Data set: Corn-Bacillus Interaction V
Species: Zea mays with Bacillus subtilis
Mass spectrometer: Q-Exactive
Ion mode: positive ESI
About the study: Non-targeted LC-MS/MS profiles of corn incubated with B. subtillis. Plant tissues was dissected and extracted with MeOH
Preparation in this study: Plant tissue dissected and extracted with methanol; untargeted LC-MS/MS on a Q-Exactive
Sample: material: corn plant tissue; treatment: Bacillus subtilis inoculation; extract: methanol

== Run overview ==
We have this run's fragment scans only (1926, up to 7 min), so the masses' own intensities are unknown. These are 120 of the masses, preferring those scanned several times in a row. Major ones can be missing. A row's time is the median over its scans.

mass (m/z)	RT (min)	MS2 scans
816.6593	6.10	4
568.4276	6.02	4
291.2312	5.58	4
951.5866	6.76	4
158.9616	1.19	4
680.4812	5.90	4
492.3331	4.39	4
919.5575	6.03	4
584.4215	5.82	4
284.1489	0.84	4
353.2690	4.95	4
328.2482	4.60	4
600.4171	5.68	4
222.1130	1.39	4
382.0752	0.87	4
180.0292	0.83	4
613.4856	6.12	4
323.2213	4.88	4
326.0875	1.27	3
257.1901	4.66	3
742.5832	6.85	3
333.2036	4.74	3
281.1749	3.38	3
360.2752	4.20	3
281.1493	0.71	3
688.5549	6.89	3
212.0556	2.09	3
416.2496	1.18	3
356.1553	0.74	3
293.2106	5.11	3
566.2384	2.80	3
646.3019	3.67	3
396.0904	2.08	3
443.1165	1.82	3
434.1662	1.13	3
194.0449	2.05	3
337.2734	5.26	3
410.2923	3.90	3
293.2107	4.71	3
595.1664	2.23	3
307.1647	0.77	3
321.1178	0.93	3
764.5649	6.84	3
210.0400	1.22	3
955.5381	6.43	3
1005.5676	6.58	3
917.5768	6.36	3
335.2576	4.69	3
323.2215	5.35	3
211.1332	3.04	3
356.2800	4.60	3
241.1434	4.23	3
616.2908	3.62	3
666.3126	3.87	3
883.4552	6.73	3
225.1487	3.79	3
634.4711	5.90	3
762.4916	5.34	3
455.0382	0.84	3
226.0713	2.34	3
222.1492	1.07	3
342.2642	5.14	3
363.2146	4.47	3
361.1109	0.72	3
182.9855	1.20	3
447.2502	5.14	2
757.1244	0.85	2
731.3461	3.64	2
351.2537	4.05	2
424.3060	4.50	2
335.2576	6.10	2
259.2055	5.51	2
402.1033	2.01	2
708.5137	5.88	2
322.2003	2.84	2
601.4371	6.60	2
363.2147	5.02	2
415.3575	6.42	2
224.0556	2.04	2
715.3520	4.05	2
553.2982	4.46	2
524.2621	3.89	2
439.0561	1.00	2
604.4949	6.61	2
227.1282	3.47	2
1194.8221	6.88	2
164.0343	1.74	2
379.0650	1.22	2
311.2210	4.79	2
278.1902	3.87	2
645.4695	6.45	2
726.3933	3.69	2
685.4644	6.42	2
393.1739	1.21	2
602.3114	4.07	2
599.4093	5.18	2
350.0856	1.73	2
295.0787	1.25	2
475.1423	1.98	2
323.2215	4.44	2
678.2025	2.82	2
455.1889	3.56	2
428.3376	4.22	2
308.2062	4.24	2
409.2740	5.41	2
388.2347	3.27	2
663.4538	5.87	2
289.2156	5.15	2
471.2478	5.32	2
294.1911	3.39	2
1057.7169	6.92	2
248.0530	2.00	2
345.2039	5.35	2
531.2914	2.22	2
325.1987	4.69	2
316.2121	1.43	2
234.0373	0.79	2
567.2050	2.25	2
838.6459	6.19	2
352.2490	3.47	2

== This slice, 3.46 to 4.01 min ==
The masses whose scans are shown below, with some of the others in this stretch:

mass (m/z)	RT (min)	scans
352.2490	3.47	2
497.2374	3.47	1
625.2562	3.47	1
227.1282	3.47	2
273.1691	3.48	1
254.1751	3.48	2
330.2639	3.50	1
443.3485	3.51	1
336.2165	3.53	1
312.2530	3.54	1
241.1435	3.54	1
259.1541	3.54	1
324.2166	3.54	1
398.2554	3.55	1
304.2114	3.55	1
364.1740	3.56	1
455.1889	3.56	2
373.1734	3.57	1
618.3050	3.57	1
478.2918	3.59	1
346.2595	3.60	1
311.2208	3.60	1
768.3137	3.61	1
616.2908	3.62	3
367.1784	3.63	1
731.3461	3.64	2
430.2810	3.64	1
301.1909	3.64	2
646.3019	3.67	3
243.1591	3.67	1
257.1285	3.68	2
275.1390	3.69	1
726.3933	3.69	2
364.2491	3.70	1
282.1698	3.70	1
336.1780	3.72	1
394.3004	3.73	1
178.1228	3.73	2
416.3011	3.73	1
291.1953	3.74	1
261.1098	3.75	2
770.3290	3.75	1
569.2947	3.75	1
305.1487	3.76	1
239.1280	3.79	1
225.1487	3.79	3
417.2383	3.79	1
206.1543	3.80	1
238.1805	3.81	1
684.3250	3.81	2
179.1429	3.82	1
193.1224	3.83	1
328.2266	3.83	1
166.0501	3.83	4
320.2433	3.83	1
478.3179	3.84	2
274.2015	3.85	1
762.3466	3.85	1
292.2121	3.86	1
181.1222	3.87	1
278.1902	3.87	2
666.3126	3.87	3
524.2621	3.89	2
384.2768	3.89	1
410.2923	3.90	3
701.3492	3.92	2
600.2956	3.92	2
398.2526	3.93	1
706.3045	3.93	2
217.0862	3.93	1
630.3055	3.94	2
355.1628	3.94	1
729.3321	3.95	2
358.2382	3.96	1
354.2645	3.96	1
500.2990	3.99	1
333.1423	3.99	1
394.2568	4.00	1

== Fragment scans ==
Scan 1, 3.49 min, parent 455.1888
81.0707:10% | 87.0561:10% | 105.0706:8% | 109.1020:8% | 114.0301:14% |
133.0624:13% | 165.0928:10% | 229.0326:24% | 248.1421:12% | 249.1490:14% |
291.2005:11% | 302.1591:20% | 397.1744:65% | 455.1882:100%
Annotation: Fragments with one fitting formula: 109.1020 C8H13+, 105.0706 C8H9+, 87.0561 C3H7N2O+, 81.0707 C6H9+.

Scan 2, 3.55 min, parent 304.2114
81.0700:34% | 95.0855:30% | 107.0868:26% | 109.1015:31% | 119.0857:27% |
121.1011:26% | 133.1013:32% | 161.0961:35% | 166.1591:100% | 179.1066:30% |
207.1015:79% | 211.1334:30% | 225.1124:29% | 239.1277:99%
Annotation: Tentative composition C15H30NO5+. This ion alone may not settle the call. Estimated probability 0.66.
Annotated peaks:
- 81.0700 = C6H9+
- 95.0855 = C7H11+
- 109.1015 = C8H13+
- 119.0857 = C9H11+
- 161.0961 = C11H13O+
- 166.1591 = C11H20N+
- 211.1334 = C12H19O3+

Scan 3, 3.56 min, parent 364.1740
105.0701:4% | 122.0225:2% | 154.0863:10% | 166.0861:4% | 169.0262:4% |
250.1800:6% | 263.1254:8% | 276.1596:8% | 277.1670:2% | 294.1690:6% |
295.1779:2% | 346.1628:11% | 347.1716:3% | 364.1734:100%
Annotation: Precursor loses H2O to 346.1628. Fragments with one fitting formula: 105.0701 C8H9+. Ranked ion formulas (unconfirmed): C17H27NNaO6+, score 0.13.

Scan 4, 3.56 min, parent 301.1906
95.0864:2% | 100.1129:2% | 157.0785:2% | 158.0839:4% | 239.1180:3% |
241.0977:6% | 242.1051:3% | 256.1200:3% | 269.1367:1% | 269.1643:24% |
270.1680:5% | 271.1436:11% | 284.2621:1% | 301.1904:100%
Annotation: Tentative composition C18H25N2O2+. Estimated probability 0.57.
Annotated peaks:
- 95.0864 = C7H11+
- 100.1129 = C6H14N+
- 158.0839 = C10H10N2+•
- 239.1180 = C15H15N2O+
- 269.1643 = C17H21N2O+
- 271.1436 = C16H19N2O2+
- 301.1904 = C18H25N2O2+ (precursor)

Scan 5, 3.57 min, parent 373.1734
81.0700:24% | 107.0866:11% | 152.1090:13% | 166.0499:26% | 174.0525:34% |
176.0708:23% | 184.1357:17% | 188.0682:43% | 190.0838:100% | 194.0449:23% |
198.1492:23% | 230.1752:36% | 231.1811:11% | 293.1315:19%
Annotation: Fragments with one fitting formula: 81.0700 C6H9+.

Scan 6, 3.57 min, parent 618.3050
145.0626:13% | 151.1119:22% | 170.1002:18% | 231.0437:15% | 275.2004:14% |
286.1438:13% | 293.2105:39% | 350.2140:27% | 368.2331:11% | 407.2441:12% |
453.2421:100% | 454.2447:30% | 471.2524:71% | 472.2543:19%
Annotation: Tentative composition C28H48N3O10S+. A better scan would help confirm this. Estimated probability 0.68.
Annotated peaks:
- 145.0626 = C8H7N3+•
- 151.1119 = C10H15O+
- 170.1002 = C9H16NS+
- 275.2004 = C18H27O2+
- 293.2105 = C18H29O3+
- 350.2140 = C20H32NO2S+
- 471.2524 = C23H39N2O6S+

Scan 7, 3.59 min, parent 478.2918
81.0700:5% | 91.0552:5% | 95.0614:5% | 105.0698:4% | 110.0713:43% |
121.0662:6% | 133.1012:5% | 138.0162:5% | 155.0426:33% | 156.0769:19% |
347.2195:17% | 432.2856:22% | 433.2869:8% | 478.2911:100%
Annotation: Precursor loses CH2O2 to 432.2856. Fragments with one fitting formula: 105.0698 C8H9+, 91.0552 C7H7+, 81.0700 C6H9+. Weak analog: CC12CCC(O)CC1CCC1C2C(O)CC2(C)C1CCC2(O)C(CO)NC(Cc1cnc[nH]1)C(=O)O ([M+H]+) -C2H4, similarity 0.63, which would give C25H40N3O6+.

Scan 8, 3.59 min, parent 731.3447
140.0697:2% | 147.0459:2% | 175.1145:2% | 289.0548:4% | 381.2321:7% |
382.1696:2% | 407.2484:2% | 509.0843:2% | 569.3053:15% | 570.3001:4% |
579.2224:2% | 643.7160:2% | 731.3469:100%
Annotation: Ion C33H56NaO16+, likely [M+Na]+ of C33H56O16; structure open. This ion alone may not settle the call. Estimated probability 0.70.

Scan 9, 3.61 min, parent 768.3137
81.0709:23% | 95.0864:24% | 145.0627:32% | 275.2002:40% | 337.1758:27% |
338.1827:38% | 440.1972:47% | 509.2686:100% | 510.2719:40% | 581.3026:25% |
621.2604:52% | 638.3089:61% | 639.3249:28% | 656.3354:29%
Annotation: Fragments with one fitting formula: 95.0864 C7H11+, 81.0709 C6H9+.

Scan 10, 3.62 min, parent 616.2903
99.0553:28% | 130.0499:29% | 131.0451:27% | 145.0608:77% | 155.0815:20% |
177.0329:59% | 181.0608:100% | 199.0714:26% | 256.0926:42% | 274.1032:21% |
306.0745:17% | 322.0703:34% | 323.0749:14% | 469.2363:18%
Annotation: Fragments with one fitting formula: 145.0608 C5H9N2O3+, 130.0499 C5H8NO3+, 99.0553 C4H7N2O+.

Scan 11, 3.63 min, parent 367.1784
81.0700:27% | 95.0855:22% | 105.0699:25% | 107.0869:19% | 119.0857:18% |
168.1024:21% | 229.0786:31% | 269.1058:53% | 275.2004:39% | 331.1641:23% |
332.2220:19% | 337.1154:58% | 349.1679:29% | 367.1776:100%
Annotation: Precursor loses H2O to 349.1679. Fragments with one fitting formula: 119.0857 C9H11+, 105.0699 C8H9+, 95.0855 C7H11+, 81.0700 C6H9+.

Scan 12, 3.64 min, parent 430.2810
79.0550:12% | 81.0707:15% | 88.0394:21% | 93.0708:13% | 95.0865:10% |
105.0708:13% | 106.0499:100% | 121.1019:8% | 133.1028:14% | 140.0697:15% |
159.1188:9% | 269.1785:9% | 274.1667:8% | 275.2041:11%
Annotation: Fragments with one fitting formula: 106.0499 C3H8NO3+, 105.0708 C8H9+, 95.0865 C7H11+, 93.0708 C7H9+, 88.0394 C3H6NO2+, 81.0707 C6H9+, 79.0550 C6H7+.

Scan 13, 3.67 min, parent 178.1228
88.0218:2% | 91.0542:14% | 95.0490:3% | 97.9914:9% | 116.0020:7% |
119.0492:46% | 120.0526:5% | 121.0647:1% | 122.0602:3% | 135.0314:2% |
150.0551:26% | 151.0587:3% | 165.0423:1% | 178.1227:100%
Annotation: Ion formula C11H16NO+; adduct and structure open. Estimated probability 0.96.
Annotated peaks:
- 91.0542 = C7H7+
- 95.0490 = C6H7O+
- 119.0492 = C8H7O+
- 122.0602 = C7H8NO+
- 178.1227 = C11H16NO+ (precursor)

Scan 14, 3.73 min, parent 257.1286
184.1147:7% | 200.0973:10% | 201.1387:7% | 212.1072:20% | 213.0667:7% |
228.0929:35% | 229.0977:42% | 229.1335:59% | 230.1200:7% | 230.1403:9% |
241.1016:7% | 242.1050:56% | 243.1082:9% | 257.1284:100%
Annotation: Ion formula C15H17N2O2+; adduct and structure open. Estimated probability 1.00.
Annotated peaks:
- 201.1387 = C13H17N2+
- 212.1072 = C14H14NO+
- 213.0667 = C12H9N2O2+
- 229.0977 = C13H13N2O2+
- 229.1335 = C14H17N2O+
- 242.1050 = C14H14N2O2+•
- 257.1284 = C15H17N2O2+ (precursor)

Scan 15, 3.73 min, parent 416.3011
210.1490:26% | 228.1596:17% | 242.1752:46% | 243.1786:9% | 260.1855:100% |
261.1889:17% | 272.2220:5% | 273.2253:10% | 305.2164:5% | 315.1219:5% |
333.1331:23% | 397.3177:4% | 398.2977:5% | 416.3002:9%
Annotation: Ranked ion formulas (unconfirmed): C22H42NO6+, score 0.51. If C22H42NO6+: fragment formulas: 272.2220 C15H30NO3+, 260.1855 C13H26NO4+, 242.1752 C13H24NO3+, 228.1596 C12H22NO3+, 210.1490 C12H20NO2+.

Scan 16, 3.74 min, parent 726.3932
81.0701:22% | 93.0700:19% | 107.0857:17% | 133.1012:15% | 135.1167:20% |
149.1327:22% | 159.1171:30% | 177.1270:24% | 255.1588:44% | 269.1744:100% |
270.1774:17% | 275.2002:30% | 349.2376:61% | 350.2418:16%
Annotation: Appears at about the same time as scan 8, and together they fit one molecule, C33H56O16, as [M+Na]+ there and [M+NH4]+ here. So this ion is probably C33H60NO16+.
Annotated peaks:
- 81.0701 = C6H9+
- 93.0700 = C7H9+
- 107.0857 = C8H11+
- 135.1167 = C10H15+
- 149.1327 = C11H17+
- 159.1171 = C12H15+
- 177.1270 = C12H17O+
- 255.1588 = C14H23O4+
- 269.1744 = C15H25O4+
- 275.2002 = C18H27O2+
- 349.2376 = C21H33O4+

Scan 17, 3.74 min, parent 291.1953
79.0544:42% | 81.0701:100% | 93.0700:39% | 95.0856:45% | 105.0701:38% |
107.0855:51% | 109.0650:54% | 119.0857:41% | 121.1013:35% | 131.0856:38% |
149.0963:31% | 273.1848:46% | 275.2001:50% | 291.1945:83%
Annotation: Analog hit: 8-[3-oxo-2-[(E)-pent-2-enyl]cyclopenten-1-yl]octanoic acid | CCC=CCC1=C(CCCCCCCC(=O)O)CCC1=O | [M+H]+ | delta -2.0157 | -H2. So [M+H]+ of C18H26O3. The scaffold is a hypothesis.
Annotated peaks:
- 79.0544 = C6H7+
- 81.0701 = C6H9+
- 93.0700 = C7H9+
- 95.0856 = C7H11+
- 105.0701 = C8H9+
- 107.0855 = C8H11+
- 109.0650 = C7H9O+
- 119.0857 = C9H11+
- 131.0856 = C10H11+
- 149.0963 = C10H13O+
- 273.1848 = C18H25O2+
- 291.1945 = C18H27O3+ (precursor)

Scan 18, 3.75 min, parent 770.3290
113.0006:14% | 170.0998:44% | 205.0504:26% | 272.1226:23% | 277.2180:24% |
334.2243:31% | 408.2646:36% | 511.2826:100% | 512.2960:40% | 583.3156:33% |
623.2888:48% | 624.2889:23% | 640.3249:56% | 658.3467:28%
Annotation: Not annotated.

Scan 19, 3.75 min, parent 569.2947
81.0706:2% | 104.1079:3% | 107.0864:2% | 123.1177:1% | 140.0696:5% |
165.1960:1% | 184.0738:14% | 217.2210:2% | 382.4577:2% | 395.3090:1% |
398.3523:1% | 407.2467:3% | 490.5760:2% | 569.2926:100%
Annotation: Fragments with one fitting formula: 123.1177 C9H15+, 107.0864 C8H11+, 104.1079 C5H14NO+, 81.0706 C6H9+. Often a marker: 104.1079 (choline); isomers are possible.

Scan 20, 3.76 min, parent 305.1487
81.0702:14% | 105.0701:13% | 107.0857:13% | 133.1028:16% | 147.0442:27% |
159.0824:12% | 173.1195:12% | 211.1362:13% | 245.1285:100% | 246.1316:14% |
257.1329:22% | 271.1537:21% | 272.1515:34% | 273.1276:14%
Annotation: Precursor loses C2H4O2 to 245.1285. Fragments with one fitting formula: 107.0857 C8H11+, 105.0701 C8H9+, 81.0702 C6H9+.

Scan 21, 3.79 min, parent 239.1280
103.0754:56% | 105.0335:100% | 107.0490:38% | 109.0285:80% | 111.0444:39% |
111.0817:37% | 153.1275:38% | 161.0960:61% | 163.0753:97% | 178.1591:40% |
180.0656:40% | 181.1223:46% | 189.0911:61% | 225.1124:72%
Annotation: Ion C13H19O4+, likely [M+H]+ of C13H18O4; structure open. Estimated probability 0.77.
Possible structures for C13H18O4 [M+H]+ (probability):
- methyl (E)-7-(3-hydroxy-5-oxocyclopenten-1-yl)hept-2-enoate, COC(=O)C=CCCCCC1=CC(O)CC1=O: 13%
- CCCC=C1OC(=O)C2=C1CCC(O)C2OC: 5%
- other: 82%
Annotated peaks:
- 103.0754 = C5H11O2+
- 105.0335 = C7H5O+
- 107.0490 = C7H7O+
- 109.0285 = C6H5O2+
- 111.0444 = C6H7O2+
- 153.1275 = C10H17O+
- 161.0960 = C11H13O+
- 163.0753 = C10H11O2+
- 181.1223 = C11H17O2+
- 189.0911 = C12H13O2+
- 225.1124 = C12H17O4+

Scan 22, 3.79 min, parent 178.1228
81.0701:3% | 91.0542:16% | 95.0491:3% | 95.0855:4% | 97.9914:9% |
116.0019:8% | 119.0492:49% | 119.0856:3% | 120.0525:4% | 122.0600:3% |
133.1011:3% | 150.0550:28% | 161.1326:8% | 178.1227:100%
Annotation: Ion formula C11H16NO+; adduct and structure open. Estimated probability 0.96.
Annotated peaks:
- 81.0701 = C6H9+
- 91.0542 = C7H7+
- 95.0491 = C6H7O+
- 95.0855 = C7H11+
- 119.0492 = C8H7O+
- 119.0856 = C9H11+
- 122.0600 = C7H8NO+
- 178.1227 = C11H16NO+ (precursor)

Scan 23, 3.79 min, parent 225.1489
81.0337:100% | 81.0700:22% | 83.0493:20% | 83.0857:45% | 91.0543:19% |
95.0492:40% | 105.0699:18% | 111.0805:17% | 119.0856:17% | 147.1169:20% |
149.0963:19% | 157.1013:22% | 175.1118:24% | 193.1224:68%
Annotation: Ion C13H21O3+, likely [M+H]+ of C13H20O3; structure open. Estimated probability 0.99.
Possible structures for C13H20O3 [M+H]+ (probability):
- methyl 8-(furan-2-yl)octanoate, COC(=O)CCCCCCCc1ccco1: 35%
- other: 65%
Annotated peaks:
- 81.0337 = C5H5O+
- 81.0700 = C6H9+
- 83.0493 = C5H7O+
- 83.0857 = C6H11+
- 91.0543 = C7H7+
- 95.0492 = C6H7O+
- 105.0699 = C8H9+
- 111.0805 = C7H11O+
- 119.0856 = C9H11+
- 147.1169 = C11H15+
- 149.0963 = C10H13O+
- 157.1013 = C12H13+
- 175.1118 = C12H15O+
- 193.1224 = C12H17O2+

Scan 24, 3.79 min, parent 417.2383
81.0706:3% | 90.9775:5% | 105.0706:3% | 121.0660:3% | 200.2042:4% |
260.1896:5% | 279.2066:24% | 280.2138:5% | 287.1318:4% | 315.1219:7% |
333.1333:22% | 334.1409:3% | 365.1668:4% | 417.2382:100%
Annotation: Fragments with one fitting formula: 105.0706 C8H9+, 81.0706 C6H9+.

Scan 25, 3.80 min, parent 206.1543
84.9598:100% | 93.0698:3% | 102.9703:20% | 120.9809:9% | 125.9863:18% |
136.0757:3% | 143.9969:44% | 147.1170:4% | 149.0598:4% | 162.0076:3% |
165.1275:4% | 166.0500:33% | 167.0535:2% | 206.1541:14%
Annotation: Tentative composition C13H20NO+. Some main peaks are unassigned, so the spectrum may be mixed.

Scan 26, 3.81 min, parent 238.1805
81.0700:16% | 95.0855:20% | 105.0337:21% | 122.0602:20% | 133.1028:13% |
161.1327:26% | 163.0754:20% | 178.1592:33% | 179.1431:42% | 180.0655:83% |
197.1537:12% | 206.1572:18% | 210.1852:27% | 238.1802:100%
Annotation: Ion C14H24NO2+, likely [M+H]+ of C14H23NO2; structure open. A better scan would help confirm this. Estimated probability 0.72.
Annotated peaks:
- 81.0700 = C6H9+
- 95.0855 = C7H11+
- 105.0337 = C7H5O+
- 122.0602 = C7H8NO+
- 161.1327 = C12H17+
- 178.1592 = C12H20N+
- 179.1431 = C12H19O+
- 197.1537 = C12H21O2+
- 210.1852 = C13H24NO+
- 238.1802 = C14H24NO2+ (precursor)

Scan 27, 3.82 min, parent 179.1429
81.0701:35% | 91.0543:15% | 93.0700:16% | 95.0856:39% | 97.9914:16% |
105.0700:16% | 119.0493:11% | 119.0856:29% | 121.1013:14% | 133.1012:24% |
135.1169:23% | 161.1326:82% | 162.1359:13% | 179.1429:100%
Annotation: Ion C12H19O+, likely [M+H]+ of C12H18O; structure open. Estimated probability 0.83.
Annotated peaks:
- 81.0701 = C6H9+
- 91.0543 = C7H7+
- 93.0700 = C7H9+
- 95.0856 = C7H11+
- 105.0700 = C8H9+
- 119.0856 = C9H11+
- 135.1169 = C10H15+
- 161.1326 = C12H17+
- 179.1429 = C12H19O+ (precursor)

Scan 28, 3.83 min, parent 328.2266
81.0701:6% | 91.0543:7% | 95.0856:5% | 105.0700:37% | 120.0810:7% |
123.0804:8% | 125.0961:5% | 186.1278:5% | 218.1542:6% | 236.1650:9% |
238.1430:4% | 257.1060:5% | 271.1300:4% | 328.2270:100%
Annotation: Ranked ion formulas (unconfirmed): C21H30NO2+, score 0.85. If right, neutral C21H29NO2, [M+H]+. If C21H30NO2+: fragments: 236.1650 C14H22NO2+, 218.1542 C14H20NO+, 186.1278 C13H16N+, 125.0961 C8H13O+, 123.0804 C8H11O+, 120.0810 C8H10N+, 105.0700 C8H9+, 95.0856 C7H11+, 91.0543 C7H7+, 81.0701 C6H9+.

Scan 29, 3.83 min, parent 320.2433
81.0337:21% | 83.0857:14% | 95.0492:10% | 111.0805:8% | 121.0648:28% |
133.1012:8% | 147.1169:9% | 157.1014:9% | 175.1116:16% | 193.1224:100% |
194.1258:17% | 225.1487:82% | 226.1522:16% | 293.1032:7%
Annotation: Tentative composition C16H34NO5+. This spectrum alone may not be enough to confirm it. Estimated probability 0.73.
Annotated peaks:
- 81.0337 = C5H5O+
- 83.0857 = C6H11+
- 95.0492 = C6H7O+
- 111.0805 = C7H11O+
- 121.0648 = C8H9O+
- 147.1169 = C11H15+
- 157.1014 = C12H13+
- 175.1116 = C12H15O+
- 225.1487 = C13H21O3+

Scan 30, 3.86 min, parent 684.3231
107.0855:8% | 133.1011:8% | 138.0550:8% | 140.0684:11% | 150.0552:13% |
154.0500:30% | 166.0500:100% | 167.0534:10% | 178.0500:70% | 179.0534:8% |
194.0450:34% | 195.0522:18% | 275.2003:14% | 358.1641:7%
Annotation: Fragments with one fitting formula: 107.0855 C8H11+.

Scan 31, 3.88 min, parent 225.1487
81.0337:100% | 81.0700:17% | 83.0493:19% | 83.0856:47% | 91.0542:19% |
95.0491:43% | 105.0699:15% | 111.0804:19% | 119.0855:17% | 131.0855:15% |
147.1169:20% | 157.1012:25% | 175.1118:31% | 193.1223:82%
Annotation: Ion C13H21O3+, likely [M+H]+ of C13H20O3; structure open. Estimated probability 0.99.
Possible structures for C13H20O3 [M+H]+ (probability):
- methyl 8-(furan-2-yl)octanoate, COC(=O)CCCCCCCc1ccco1: 35%
- other: 65%
Annotated peaks:
- 81.0337 = C5H5O+
- 81.0700 = C6H9+
- 83.0493 = C5H7O+
- 83.0856 = C6H11+
- 91.0542 = C7H7+
- 95.0491 = C6H7O+
- 105.0699 = C8H9+
- 111.0804 = C7H11O+
- 119.0855 = C9H11+
- 131.0855 = C10H11+
- 147.1169 = C11H15+
- 157.1012 = C12H13+
- 175.1118 = C12H15O+
- 193.1223 = C12H17O2+

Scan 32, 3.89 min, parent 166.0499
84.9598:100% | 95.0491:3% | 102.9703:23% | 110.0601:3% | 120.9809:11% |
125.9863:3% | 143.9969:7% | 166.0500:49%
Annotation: Reads as calcium adduct ion (CaC2H12N3O3+). Estimated probability 0.59.

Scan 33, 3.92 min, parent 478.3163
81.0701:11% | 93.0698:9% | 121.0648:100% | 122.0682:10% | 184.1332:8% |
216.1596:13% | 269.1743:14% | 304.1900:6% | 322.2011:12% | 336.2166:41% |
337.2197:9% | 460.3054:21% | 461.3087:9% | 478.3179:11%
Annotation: Ion C27H44NO6+, likely [M+H]+ of C27H43NO6; structure open. A better scan would help confirm this. Estimated probability 0.79.
Annotated peaks:
- 81.0701 = C6H9+
- 93.0698 = C7H9+
- 121.0648 = C8H9O+
- 184.1332 = C10H18NO2+
- 216.1596 = C11H22NO3+
- 269.1743 = C15H25O4+
- 304.1900 = C18H26NO3+
- 322.2011 = C18H28NO4+
- 336.2166 = C19H30NO4+
- 460.3054 = C27H42NO5+
- 478.3179 = C27H44NO6+ (precursor)

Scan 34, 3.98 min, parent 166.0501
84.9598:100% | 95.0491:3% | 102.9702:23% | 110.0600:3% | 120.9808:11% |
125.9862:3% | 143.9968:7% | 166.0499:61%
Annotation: Reads as calcium adduct ion (CaC2H12N3O3+). Estimated probability 0.59.

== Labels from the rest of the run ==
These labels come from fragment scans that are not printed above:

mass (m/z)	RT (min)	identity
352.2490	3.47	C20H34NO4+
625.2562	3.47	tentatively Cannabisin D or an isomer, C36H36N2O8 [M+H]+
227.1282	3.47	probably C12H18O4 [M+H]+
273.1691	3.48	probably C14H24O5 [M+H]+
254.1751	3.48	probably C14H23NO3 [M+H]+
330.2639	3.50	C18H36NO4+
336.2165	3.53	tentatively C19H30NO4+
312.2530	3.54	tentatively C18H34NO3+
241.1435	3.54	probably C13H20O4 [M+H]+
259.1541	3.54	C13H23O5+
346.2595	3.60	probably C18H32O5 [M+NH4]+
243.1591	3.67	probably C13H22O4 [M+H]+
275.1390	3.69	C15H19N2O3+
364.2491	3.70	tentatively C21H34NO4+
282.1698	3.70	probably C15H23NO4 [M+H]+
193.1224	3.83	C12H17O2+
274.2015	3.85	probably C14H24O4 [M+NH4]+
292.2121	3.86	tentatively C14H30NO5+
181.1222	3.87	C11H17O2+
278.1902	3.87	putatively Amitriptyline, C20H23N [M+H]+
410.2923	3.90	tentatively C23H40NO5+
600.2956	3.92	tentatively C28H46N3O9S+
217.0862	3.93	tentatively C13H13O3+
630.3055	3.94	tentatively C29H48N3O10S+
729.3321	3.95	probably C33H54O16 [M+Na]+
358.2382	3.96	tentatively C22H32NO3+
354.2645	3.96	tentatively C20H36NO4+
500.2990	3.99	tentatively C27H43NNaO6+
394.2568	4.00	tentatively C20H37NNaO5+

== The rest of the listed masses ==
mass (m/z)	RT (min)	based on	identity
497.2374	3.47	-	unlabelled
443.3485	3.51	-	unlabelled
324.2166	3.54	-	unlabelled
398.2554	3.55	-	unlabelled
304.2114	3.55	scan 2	tentatively C15H30NO5+
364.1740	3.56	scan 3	unlabelled
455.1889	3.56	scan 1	unlabelled
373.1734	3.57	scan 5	unlabelled
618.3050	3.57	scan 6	tentatively C28H48N3O10S+
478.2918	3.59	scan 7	unlabelled
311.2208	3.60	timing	probably [M+H-H2O]+ of the molecule that gives 346.2595 (C18H32O5)
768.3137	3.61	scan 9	unlabelled
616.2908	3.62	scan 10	unlabelled
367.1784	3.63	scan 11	unlabelled
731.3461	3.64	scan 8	probably C33H56O16 [M+Na]+
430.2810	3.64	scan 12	unlabelled
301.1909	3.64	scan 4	tentatively C18H25N2O2+
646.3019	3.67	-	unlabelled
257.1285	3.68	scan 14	C15H17N2O2+
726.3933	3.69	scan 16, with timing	probably [M+NH4]+ of the molecule that gives 731.3461 (C33H56O16)
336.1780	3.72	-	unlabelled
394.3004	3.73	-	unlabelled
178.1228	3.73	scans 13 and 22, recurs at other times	C11H16NO+ (perhaps background, or a peak's tail)
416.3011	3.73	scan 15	unlabelled
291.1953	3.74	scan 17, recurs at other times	probably C18H26O3 [M+H]+ (perhaps background, or a peak's tail)
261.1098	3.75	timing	probably [M+Na]+ of the molecule that gives 239.1280 (C13H18O4)
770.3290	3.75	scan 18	unlabelled
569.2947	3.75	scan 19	unlabelled
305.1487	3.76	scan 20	unlabelled
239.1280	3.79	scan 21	probably C13H18O4 [M+H]+
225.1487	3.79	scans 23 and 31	probably C13H20O3 [M+H]+
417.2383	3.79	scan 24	unlabelled
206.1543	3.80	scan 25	tentatively C13H20NO+ (the spectrum may be mixed)
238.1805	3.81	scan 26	probably C14H23NO2 [M+H]+
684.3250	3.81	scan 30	unlabelled
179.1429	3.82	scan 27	probably C12H18O [M+H]+
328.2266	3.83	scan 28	unlabelled
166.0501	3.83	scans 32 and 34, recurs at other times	probably a calcium adduct ion (perhaps background, or a peak's tail)
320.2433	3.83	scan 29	tentatively C16H34NO5+
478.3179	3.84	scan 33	probably C27H43NO6 [M+H]+
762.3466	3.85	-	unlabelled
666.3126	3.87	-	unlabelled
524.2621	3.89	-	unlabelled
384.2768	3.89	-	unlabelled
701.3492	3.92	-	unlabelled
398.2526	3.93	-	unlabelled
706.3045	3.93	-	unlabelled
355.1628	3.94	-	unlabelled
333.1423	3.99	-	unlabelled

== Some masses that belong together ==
- At 3.60 min, 2 masses probably come from one molecule, C18H32O5: 346.2595 [M+NH4]+ and 311.2208 [M+H-H2O]+.
- At 3.64 min, 2 masses probably come from one molecule, C33H56O16: 731.3461 [M+Na]+ and 726.3933 [M+NH4]+.
- At 3.79 min, 2 masses probably come from one molecule, C13H18O4: 239.1280 [M+H]+ and 261.1098 [M+Na]+.